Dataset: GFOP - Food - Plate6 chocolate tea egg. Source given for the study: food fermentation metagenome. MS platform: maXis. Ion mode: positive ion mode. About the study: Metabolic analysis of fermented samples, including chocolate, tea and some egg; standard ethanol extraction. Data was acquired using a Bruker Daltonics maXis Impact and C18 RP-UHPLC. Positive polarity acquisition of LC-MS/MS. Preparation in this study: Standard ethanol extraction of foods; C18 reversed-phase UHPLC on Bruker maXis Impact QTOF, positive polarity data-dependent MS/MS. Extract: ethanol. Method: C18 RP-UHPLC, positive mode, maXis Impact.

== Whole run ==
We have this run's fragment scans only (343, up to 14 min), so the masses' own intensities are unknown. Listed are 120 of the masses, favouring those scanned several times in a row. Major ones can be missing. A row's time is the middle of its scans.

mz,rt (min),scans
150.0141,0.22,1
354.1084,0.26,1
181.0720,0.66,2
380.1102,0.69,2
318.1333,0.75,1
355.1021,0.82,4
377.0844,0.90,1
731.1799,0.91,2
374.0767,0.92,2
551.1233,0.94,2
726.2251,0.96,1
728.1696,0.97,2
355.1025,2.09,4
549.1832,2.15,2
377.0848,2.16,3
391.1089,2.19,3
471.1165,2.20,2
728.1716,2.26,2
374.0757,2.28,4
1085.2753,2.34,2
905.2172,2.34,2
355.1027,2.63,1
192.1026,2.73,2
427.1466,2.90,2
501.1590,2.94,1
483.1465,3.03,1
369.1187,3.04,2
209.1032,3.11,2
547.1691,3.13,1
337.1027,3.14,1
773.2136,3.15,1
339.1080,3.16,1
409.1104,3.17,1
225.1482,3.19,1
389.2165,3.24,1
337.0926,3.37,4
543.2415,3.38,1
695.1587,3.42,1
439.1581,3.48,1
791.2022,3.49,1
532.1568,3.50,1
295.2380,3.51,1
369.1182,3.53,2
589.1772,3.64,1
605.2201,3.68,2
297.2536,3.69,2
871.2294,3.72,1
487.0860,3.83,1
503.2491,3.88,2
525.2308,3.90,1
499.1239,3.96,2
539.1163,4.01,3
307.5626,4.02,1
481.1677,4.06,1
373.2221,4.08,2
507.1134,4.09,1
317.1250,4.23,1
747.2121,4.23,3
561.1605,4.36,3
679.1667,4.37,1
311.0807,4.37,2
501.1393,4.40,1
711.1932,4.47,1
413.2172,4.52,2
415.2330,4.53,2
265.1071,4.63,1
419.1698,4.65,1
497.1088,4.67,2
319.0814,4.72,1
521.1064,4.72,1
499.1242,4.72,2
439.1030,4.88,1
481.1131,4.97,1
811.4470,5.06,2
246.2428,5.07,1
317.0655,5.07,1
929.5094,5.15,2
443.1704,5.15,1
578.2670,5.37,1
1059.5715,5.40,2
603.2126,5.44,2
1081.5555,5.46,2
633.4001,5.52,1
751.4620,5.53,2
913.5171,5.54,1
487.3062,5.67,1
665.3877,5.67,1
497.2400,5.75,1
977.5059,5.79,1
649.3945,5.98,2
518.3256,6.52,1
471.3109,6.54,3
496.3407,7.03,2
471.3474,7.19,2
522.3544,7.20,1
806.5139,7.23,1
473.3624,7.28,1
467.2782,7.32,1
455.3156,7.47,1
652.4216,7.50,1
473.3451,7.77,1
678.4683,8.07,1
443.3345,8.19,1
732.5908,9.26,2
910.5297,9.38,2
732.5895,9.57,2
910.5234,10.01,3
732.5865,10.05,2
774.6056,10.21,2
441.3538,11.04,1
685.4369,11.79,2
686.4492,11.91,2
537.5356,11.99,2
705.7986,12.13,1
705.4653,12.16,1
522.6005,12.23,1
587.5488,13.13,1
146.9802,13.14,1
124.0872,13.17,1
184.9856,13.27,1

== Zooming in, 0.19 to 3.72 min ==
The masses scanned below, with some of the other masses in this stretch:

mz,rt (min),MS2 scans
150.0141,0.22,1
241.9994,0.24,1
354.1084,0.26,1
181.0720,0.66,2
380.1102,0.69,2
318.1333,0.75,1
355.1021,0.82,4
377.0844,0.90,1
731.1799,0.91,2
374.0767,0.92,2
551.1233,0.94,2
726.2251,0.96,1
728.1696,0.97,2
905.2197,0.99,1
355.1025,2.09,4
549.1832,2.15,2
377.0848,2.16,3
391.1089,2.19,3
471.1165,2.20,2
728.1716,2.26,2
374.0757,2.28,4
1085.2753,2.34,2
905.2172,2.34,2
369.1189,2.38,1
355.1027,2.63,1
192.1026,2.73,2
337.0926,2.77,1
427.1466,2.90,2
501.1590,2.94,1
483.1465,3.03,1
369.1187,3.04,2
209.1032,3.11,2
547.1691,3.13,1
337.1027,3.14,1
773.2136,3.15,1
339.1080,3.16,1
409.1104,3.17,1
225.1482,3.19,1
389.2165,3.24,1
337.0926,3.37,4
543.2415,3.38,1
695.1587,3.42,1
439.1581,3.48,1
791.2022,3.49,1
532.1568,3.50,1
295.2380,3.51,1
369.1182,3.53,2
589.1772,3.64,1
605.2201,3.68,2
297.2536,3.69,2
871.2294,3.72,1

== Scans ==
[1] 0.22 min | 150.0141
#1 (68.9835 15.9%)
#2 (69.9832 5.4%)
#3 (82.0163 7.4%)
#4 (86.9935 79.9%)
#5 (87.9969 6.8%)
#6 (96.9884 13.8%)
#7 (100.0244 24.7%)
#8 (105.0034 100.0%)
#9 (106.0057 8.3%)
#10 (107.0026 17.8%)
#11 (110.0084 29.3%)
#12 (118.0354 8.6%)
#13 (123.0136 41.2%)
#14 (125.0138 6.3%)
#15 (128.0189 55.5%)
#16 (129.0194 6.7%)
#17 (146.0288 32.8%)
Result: Reads as magnesium adduct ion (MgC4H7O3Na+). (p = 0.57)

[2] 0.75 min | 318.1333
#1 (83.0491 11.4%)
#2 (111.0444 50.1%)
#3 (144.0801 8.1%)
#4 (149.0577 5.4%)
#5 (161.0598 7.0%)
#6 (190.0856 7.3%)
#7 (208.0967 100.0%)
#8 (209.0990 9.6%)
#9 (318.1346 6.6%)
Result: Tentative composition C17H20NO5+. (p = 0.70).
Assigned peaks: 318.1346 C17H20NO5+ (precursor); 208.0967 C11H14NO3+; 190.0856 C11H12NO2+; 161.0598 C10H9O2+; 144.0801 C10H10N+; 111.0444 C6H7O2+; 83.0491 C5H7O+

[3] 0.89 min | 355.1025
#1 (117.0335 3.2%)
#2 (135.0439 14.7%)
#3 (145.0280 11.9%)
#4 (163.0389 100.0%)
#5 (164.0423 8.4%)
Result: [M+H]+ of Chlorogenic Acid (C16H18O9); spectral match. c1cc(C=CC(=O)OC2CC(O)(C(=O)O)CC(O)C2O)cc(O)c1O The isomer Cryptochlorogenic acid (O=C(C=Cc1ccc(O)c(O)c1)OC1C(O)CC(O)(C(=O)O)CC1O) fits about as well. (Organic oxygen compounds > Organooxygen compounds).
Assigned peaks: 145.0280 C9H5O2+; 135.0439 C8H7O2+; 117.0335 C8H5O+

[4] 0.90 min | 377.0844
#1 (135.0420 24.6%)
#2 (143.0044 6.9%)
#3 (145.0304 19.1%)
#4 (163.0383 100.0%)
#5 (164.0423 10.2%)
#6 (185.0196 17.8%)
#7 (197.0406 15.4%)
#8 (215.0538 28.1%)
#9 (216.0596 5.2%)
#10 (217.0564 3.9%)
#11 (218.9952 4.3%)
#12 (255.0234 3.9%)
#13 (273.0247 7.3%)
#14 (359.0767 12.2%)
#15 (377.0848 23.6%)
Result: Comes out with scan 3, and together they fit one molecule, C16H18O9, as [M+H]+ there and [M+Na]+ here. [M+Na]+ of C16H18O9: Chlorogenic Acid, O=C(C=Cc1ccc(O)c(O)c1)OC1CC(O)(C(=O)O)CC(O)C1O, or an isomer much like it. (p = 0.99).
Chance of each structure for C16H18O9 [M+Na]+: Chlorogenic Acid, O=C(C=Cc1ccc(O)c(O)c1)OC1CC(O)(C(=O)O)CC(O)C1O (0.42); Cryptochlorogenic acid, O=C(C=Cc1ccc(O)c(O)c1)OC1C(O)CC(O)(C(=O)O)CC1O (0.13); 1-Caffeoylquinic acid, O=C(C=Cc1ccc(O)c(O)c1)OC1(C(=O)O)CC(O)C(O)C(O)C1 (0.05); other (0.40)
Assigned peaks: 377.0848 C16H18NaO9+ (precursor); 273.0247 C10H9O9+; 135.0420 C6H8NaO2+

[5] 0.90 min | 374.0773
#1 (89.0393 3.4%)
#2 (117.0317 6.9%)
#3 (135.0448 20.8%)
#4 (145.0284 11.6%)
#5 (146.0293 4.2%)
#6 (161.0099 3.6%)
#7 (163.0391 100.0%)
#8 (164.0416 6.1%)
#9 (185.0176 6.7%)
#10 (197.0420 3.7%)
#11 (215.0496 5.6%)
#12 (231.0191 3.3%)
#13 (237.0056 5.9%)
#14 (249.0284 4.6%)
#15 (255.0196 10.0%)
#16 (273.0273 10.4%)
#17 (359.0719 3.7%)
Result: Formula only (level 4): C15H14F3N3O3S, [M+H]+.
Assigned peaks: 255.0196 C11H6F3N2S+; 249.0284 C12H7F2N2S+; 215.0496 C13H8FO2+

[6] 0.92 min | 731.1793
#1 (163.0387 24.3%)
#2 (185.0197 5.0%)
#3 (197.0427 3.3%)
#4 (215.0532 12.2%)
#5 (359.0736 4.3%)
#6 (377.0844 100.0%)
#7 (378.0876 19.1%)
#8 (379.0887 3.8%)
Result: Composition C32H36NaO18+; not identified further. (p = 1.00).
Assigned peaks: 377.0844 C16H18NaO9+; 359.0736 C16H16NaO8+; 215.0532 C7H12NaO6+

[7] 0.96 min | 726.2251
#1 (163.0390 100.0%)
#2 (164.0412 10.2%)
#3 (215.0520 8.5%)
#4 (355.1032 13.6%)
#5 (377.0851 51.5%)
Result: [2M+NH4]+ of C16H18O9, probably Chlorogenic Acid, O=C(C=Cc1ccc(O)c(O)c1)OC1CC(O)(C(=O)O)CC(O)C1O. (p = 0.77). Likely class: Cinnamic acids and derivatives. This ion alone may not settle the call.
Assigned peaks: 355.1032 C16H19O9+

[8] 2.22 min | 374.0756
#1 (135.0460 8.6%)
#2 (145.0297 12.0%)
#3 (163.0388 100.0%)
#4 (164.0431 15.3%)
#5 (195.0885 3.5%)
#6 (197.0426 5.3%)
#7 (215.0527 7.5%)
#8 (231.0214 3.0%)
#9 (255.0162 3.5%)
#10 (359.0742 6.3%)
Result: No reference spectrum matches. No confident formula.

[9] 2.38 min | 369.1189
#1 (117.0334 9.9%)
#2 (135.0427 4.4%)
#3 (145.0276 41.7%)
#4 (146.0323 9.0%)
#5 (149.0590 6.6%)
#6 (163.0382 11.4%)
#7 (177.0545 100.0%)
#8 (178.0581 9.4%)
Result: [M+H]+ of C17H20O9: 3-O-Feruloylquinic acid, COc1cc(C=CC(=O)OC2CC(O)(C(=O)O)CC(O)C2O)ccc1O, or an isomer much like it. (p = 0.97). Likely class: Organooxygen compounds.
Chance of each structure for C17H20O9 [M+H]+: 3-O-Feruloylquinic acid, COc1cc(C=CC(=O)OC2CC(O)(C(=O)O)CC(O)C2O)ccc1O (0.46); COc1ccc(C=CC(=O)OC2CC(O)(C(=O)O)CC(O)C2O)cc1O (0.08); 4-Feruloylquinic acid, COc1cc(C=CC(=O)OC2C(O)CC(O)(C(=O)O)CC2O)ccc1O (0.04); other (0.42)
Assigned peaks: 177.0545 C10H9O3+; 149.0590 C9H9O2+; 145.0276 C9H5O2+; 117.0334 C8H5O+

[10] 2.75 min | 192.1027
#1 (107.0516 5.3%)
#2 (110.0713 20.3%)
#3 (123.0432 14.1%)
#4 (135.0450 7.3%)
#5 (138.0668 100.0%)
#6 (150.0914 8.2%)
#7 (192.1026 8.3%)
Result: Tentative composition C11H14NO2+. A better scan would help confirm this. (p = 0.79).
Assigned peaks: 192.1026 C11H14NO2+ (precursor); 150.0914 C9H12NO+ loss of C2H2O; 138.0668 C8H10O2+•; 135.0450 C8H7O2+ loss of C3H7N; 123.0432 C7H7O2+ loss of C4H7N

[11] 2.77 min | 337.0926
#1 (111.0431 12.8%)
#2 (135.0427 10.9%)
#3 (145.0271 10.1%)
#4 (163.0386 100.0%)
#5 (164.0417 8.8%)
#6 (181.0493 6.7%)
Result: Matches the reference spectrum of Chlorogenic Acid. Formula C16H18O9, ion [M+H-H2O]+, structure O=C(C=Cc1ccc(O)c(O)c1)OC1CC(O)(C(=O)O)CC(O)C1O. Belongs to Organooxygen compounds.
Assigned peaks: 181.0493 C9H9O4+ from *OC(=O)C=Cc1ccc(O)c(O)c1; 111.0431 C6H7O2+ from *c1ccc(O)c(O)c1

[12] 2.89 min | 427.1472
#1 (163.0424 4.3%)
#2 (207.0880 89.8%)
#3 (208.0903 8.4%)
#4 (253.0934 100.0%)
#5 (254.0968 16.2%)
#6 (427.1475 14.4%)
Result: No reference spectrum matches. Tentative formulas, best first: C18H27N4O4S2+ 0.40.

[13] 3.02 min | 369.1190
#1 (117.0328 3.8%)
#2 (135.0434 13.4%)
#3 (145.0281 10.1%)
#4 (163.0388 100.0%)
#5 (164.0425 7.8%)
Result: C17H21O9+; most likely C17H20O9 as [M+H]+. No structure assigned. (p = 0.99). Likely class: Cinnamic acids and derivatives.
Assigned peaks: 145.0281 C9H5O2+; 135.0434 C8H7O2+

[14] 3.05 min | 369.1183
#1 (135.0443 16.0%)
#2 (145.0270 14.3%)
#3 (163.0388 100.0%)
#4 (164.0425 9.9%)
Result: C17H21O9+; most likely C17H20O9 as [M+H]+. No structure assigned. (p = 0.99). Likely class: Cinnamic acids and derivatives.
Assigned peaks: 135.0443 C8H7O2+

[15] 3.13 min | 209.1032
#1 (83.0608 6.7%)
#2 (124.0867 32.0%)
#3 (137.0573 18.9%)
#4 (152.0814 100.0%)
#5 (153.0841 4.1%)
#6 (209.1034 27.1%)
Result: [M+H]+ of C9H12N4O2; best candidate, uncertain: 8-methylcaffeine, Cc1nc2c(c(=O)n(C)c(=O)n2C)n1C. (p = 0.65). Likely class: Imidazopyrimidines.
Chance of each structure for C9H12N4O2 [M+H]+: 8-methylcaffeine, Cc1nc2c(c(=O)n(C)c(=O)n2C)n1C (0.65); other (0.35)
Assigned peaks: 209.1034 C9H13N4O2+ (precursor); 152.0814 C7H10N3O+ loss of C2H3NO; 124.0867 C6H10N3+ loss of C3H3NO2; 83.0608 C4H7N2+

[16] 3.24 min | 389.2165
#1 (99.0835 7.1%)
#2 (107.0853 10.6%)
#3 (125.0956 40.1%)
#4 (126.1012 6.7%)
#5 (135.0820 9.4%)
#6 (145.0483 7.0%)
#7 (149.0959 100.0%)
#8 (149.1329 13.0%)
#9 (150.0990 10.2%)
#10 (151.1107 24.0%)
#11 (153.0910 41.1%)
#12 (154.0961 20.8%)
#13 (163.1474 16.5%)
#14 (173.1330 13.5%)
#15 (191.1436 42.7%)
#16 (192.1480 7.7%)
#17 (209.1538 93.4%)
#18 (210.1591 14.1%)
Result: C19H33O8+; most likely C19H32O8 as [M+H]+. No structure assigned. (p = 0.99).
Assigned peaks: 209.1538 C13H21O2+; 191.1436 C13H19O+; 173.1330 C13H17+; 163.1474 C12H19+; 153.0910 C9H13O2+; 149.1329 C11H17+; 149.0959 C10H13O+; 125.0956 C8H13O+; 107.0853 C8H11+

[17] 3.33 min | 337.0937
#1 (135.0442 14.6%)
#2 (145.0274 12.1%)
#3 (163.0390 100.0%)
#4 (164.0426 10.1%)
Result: C16H17O8+; most likely C16H16O8 as [M+H]+. No structure assigned. (p = 0.81). Likely class: Cinnamic acids and derivatives.
Chance of each structure for C16H16O8 [M+H]+: Dactylifric acid, O=C(C=Cc1ccc(O)c(O)c1)OC1C=C(C(=O)O)CC(O)C1O (0.14); 3-Caffeoylquinic acid lactone, O=C(C=Cc1ccc(O)c(O)c1)OC1CC2(O)CC(OC2=O)C1O (0.09); 4-o-caffeoylshikimic acid, O=C(C=Cc1ccc(O)c(O)c1)OC1C(O)C=C(C(=O)O)CC1O (0.07); O=C(C=Cc1ccc(O)c(O)c1)OC12CC(O)C(O)C(C1)OC2=O (0.05); other (0.65)
Assigned peaks: 135.0442 C8H7O2+

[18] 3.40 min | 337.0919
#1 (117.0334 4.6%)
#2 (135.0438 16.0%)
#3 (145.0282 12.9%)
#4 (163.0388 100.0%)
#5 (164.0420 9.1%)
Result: C16H17O8+; most likely C16H16O8 as [M+H]+. No structure assigned. (p = 0.81). Likely class: Cinnamic acids and derivatives.
Chance of each structure for C16H16O8 [M+H]+: Dactylifric acid, O=C(C=Cc1ccc(O)c(O)c1)OC1C=C(C(=O)O)CC(O)C1O (0.14); 3-Caffeoylquinic acid lactone, O=C(C=Cc1ccc(O)c(O)c1)OC1CC2(O)CC(OC2=O)C1O (0.09); 4-o-caffeoylshikimic acid, O=C(C=Cc1ccc(O)c(O)c1)OC1C(O)C=C(C(=O)O)CC1O (0.07); O=C(C=Cc1ccc(O)c(O)c1)OC12CC(O)C(O)C(C1)OC2=O (0.05); other (0.65)
Assigned peaks: 145.0282 C9H5O2+; 135.0438 C8H7O2+; 117.0334 C8H5O+

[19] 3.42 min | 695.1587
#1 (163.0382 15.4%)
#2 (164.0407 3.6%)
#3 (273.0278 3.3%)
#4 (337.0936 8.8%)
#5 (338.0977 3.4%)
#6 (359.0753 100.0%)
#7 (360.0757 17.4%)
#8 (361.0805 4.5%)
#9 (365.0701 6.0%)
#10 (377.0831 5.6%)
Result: Elutes with scan 17, and the two masses fit one molecule, C16H16O8, as [M+H]+ there and [2M+Na]+ here. The ion is then C32H32NaO16+.
Assigned peaks: 377.0831 C16H18NaO9+; 359.0753 C18H15O8+

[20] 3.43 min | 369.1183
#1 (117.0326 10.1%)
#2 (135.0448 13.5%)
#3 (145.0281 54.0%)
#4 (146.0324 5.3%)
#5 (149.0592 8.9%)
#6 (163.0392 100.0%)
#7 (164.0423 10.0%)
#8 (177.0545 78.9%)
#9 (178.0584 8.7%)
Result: [M+H]+ of C17H20O9: 3-O-Feruloylquinic acid, COc1cc(C=CC(=O)OC2CC(O)(C(=O)O)CC(O)C2O)ccc1O, or an isomer much like it. (p = 0.97).
Chance of each structure for C17H20O9 [M+H]+: 3-O-Feruloylquinic acid, COc1cc(C=CC(=O)OC2CC(O)(C(=O)O)CC(O)C2O)ccc1O (0.35); COc1ccc(C=CC(=O)OC2CC(O)(C(=O)O)CC(O)C2O)cc1O (0.08); 4-Feruloylquinic acid, COc1cc(C=CC(=O)OC2C(O)CC(O)(C(=O)O)CC2O)ccc1O (0.04); other (0.53)
Assigned peaks: 177.0545 C10H9O3+; 149.0592 C9H9O2+; 145.0281 C9H5O2+; 135.0448 C8H7O2+; 117.0326 C8H5O+

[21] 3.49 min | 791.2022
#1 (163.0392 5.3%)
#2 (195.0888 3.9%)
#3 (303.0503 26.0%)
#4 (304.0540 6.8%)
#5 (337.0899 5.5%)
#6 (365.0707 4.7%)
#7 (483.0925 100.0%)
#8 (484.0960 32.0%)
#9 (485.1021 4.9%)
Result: Tentative composition C36H39O20+. (p = 0.59).
Chance of each structure for C36H38O20 [M+H]+: CC1OC(OCC2OC(Oc3c(-c4ccc(O)c(O)c4)oc4c(C(CC(=O)O)c5ccc(O)c(O)c5)c(O)cc(O)c4c3=O)C(O)C(O)C2O)C(O)C(O)C1O (in silico) (0.11); other (0.89)
Assigned peaks: 483.0925 C24H19O11+; 365.0707 C13H17O12+; 303.0503 C15H11O7+

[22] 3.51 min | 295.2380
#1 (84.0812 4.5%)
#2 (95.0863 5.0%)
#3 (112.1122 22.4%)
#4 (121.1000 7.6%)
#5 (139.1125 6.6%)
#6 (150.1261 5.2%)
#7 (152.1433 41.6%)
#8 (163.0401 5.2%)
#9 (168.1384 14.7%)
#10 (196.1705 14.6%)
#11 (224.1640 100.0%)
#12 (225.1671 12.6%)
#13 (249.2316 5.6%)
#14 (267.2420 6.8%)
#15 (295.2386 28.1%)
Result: C17H31N2O2+; most likely C17H30N2O2 as [M+H]+. No structure assigned. (p = 0.91).
Assigned peaks: 295.2386 C17H31N2O2+ (precursor); 249.2316 C16H29N2+ loss of CH2O2; 224.1640 C13H22NO2+ loss of C4H9N; 196.1705 C12H22NO+ loss of C5H9NO; 168.1384 C10H18NO+; 152.1433 C10H18N+; 139.1125 C9H15O+; 112.1122 C7H14N+; 95.0863 C7H11+; 84.0812 C5H10N+

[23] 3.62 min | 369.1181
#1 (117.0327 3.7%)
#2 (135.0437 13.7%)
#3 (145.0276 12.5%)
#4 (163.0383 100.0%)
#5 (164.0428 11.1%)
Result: C17H21O9+; most likely C17H20O9 as [M+H]+. No structure assigned. (p = 0.99). Likely class: Cinnamic acids and derivatives.
Assigned peaks: 145.0276 C9H5O2+; 135.0437 C8H7O2+

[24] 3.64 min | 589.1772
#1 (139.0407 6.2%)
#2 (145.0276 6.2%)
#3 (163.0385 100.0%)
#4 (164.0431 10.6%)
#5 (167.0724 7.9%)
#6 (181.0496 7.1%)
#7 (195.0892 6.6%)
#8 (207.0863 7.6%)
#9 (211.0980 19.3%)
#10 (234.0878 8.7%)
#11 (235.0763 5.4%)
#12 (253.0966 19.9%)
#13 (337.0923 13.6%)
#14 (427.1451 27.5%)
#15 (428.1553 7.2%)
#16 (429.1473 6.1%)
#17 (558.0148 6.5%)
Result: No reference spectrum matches. Tentative formulas, best first: C26H29N4O12+ 0.08.

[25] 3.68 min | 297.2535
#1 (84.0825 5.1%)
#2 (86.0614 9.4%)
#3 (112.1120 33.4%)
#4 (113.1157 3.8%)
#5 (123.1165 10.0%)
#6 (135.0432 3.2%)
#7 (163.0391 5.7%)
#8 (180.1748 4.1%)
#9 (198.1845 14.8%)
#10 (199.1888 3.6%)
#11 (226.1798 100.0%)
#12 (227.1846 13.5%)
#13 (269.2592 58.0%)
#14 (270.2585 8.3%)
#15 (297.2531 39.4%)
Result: Composition C17H33N2O2+; not identified further. (p = 0.91).
Assigned peaks: 297.2531 C17H33N2O2+ (precursor); 269.2592 C16H33N2O+ loss of CO; 226.1798 C13H24NO2+ loss of C4H9N; 198.1845 C12H24NO+ loss of C5H9NO; 180.1748 C12H22N+; 123.1165 C9H15+; 112.1120 C7H14N+

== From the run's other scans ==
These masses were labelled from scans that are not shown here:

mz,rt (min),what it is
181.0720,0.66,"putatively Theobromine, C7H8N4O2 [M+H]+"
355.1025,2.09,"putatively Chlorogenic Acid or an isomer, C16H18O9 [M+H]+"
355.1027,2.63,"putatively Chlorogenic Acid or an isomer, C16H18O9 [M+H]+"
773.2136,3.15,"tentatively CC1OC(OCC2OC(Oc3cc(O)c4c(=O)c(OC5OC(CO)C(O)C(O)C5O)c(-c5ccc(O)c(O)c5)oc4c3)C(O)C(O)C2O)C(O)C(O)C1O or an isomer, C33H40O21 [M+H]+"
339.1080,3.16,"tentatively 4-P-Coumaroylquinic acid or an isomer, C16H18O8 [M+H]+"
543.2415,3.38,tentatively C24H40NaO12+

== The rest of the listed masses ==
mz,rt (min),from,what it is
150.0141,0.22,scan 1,probably a magnesium adduct ion
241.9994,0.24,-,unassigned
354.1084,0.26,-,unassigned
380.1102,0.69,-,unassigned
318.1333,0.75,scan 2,tentatively C17H20NO5+
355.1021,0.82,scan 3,"putatively Chlorogenic Acid or an isomer, C16H18O9 [M+H]+"
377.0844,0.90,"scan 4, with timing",probably [M+Na]+ of the molecule that gives 355.1021 (putatively Chlorogenic Acid or an isomer)
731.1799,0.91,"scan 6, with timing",probably [2M+Na]+ of the molecule that gives 726.2251 (likely Chlorogenic Acid)
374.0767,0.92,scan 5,probably C15H14F3N3O3S [M+H]+
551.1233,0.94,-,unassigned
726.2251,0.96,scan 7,"likely Chlorogenic Acid, C16H18O9 [2M+NH4]+"
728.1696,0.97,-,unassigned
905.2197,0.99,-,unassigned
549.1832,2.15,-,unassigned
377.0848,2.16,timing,probably [M+Na]+ of the molecule that gives 355.1025 (putatively Chlorogenic Acid or an isomer)
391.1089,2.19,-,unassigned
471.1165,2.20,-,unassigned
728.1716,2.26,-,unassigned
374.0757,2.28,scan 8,unassigned
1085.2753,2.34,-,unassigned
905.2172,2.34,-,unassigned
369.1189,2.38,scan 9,"3-O-Feruloylquinic acid or an isomer, C17H20O9 [M+H]+"
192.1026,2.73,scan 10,tentatively C11H14NO2+
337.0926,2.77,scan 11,"putatively Chlorogenic Acid, C16H18O9 [M+H-H2O]+"
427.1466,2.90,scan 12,unassigned
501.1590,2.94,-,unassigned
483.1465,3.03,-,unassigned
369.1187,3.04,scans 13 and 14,probably C17H20O9 [M+H]+
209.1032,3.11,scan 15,"tentatively 8-methylcaffeine, C9H12N4O2 [M+H]+"
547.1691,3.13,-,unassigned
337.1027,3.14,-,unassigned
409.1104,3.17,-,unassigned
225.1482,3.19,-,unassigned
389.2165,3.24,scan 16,probably C19H32O8 [M+H]+
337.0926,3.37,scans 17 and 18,probably C16H16O8 [M+H]+
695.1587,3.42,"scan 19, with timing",probably [2M+Na]+ of the molecule that gives 337.0926 (C16H16O8)
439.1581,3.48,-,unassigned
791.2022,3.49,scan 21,tentatively C36H39O20+
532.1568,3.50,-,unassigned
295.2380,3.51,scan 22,probably C17H30N2O2 [M+H]+
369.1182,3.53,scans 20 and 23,"3-O-Feruloylquinic acid or an isomer, C17H20O9 [M+H]+"
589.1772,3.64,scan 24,unassigned
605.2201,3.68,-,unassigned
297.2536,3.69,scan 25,C17H33N2O2+
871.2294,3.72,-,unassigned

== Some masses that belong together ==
- At 0.82 min, 2 masses probably come from one molecule, putatively Chlorogenic Acid or an isomer (C16H18O9): 355.1021 [M+H]+ and 377.0844 [M+Na]+.
- At 0.96 min, 2 masses probably come from one molecule, likely Chlorogenic Acid (C16H18O9): 726.2251 [2M+NH4]+ and 731.1799 [2M+Na]+.
- At 2.09 min, 2 masses probably come from one molecule, putatively Chlorogenic Acid or an isomer (C16H18O9): 355.1025 [M+H]+ and 377.0848 [M+Na]+.
- At 3.37 min, 2 masses probably come from one molecule, C16H16O8: 337.0926 [M+H]+ and 695.1587 [2M+Na]+.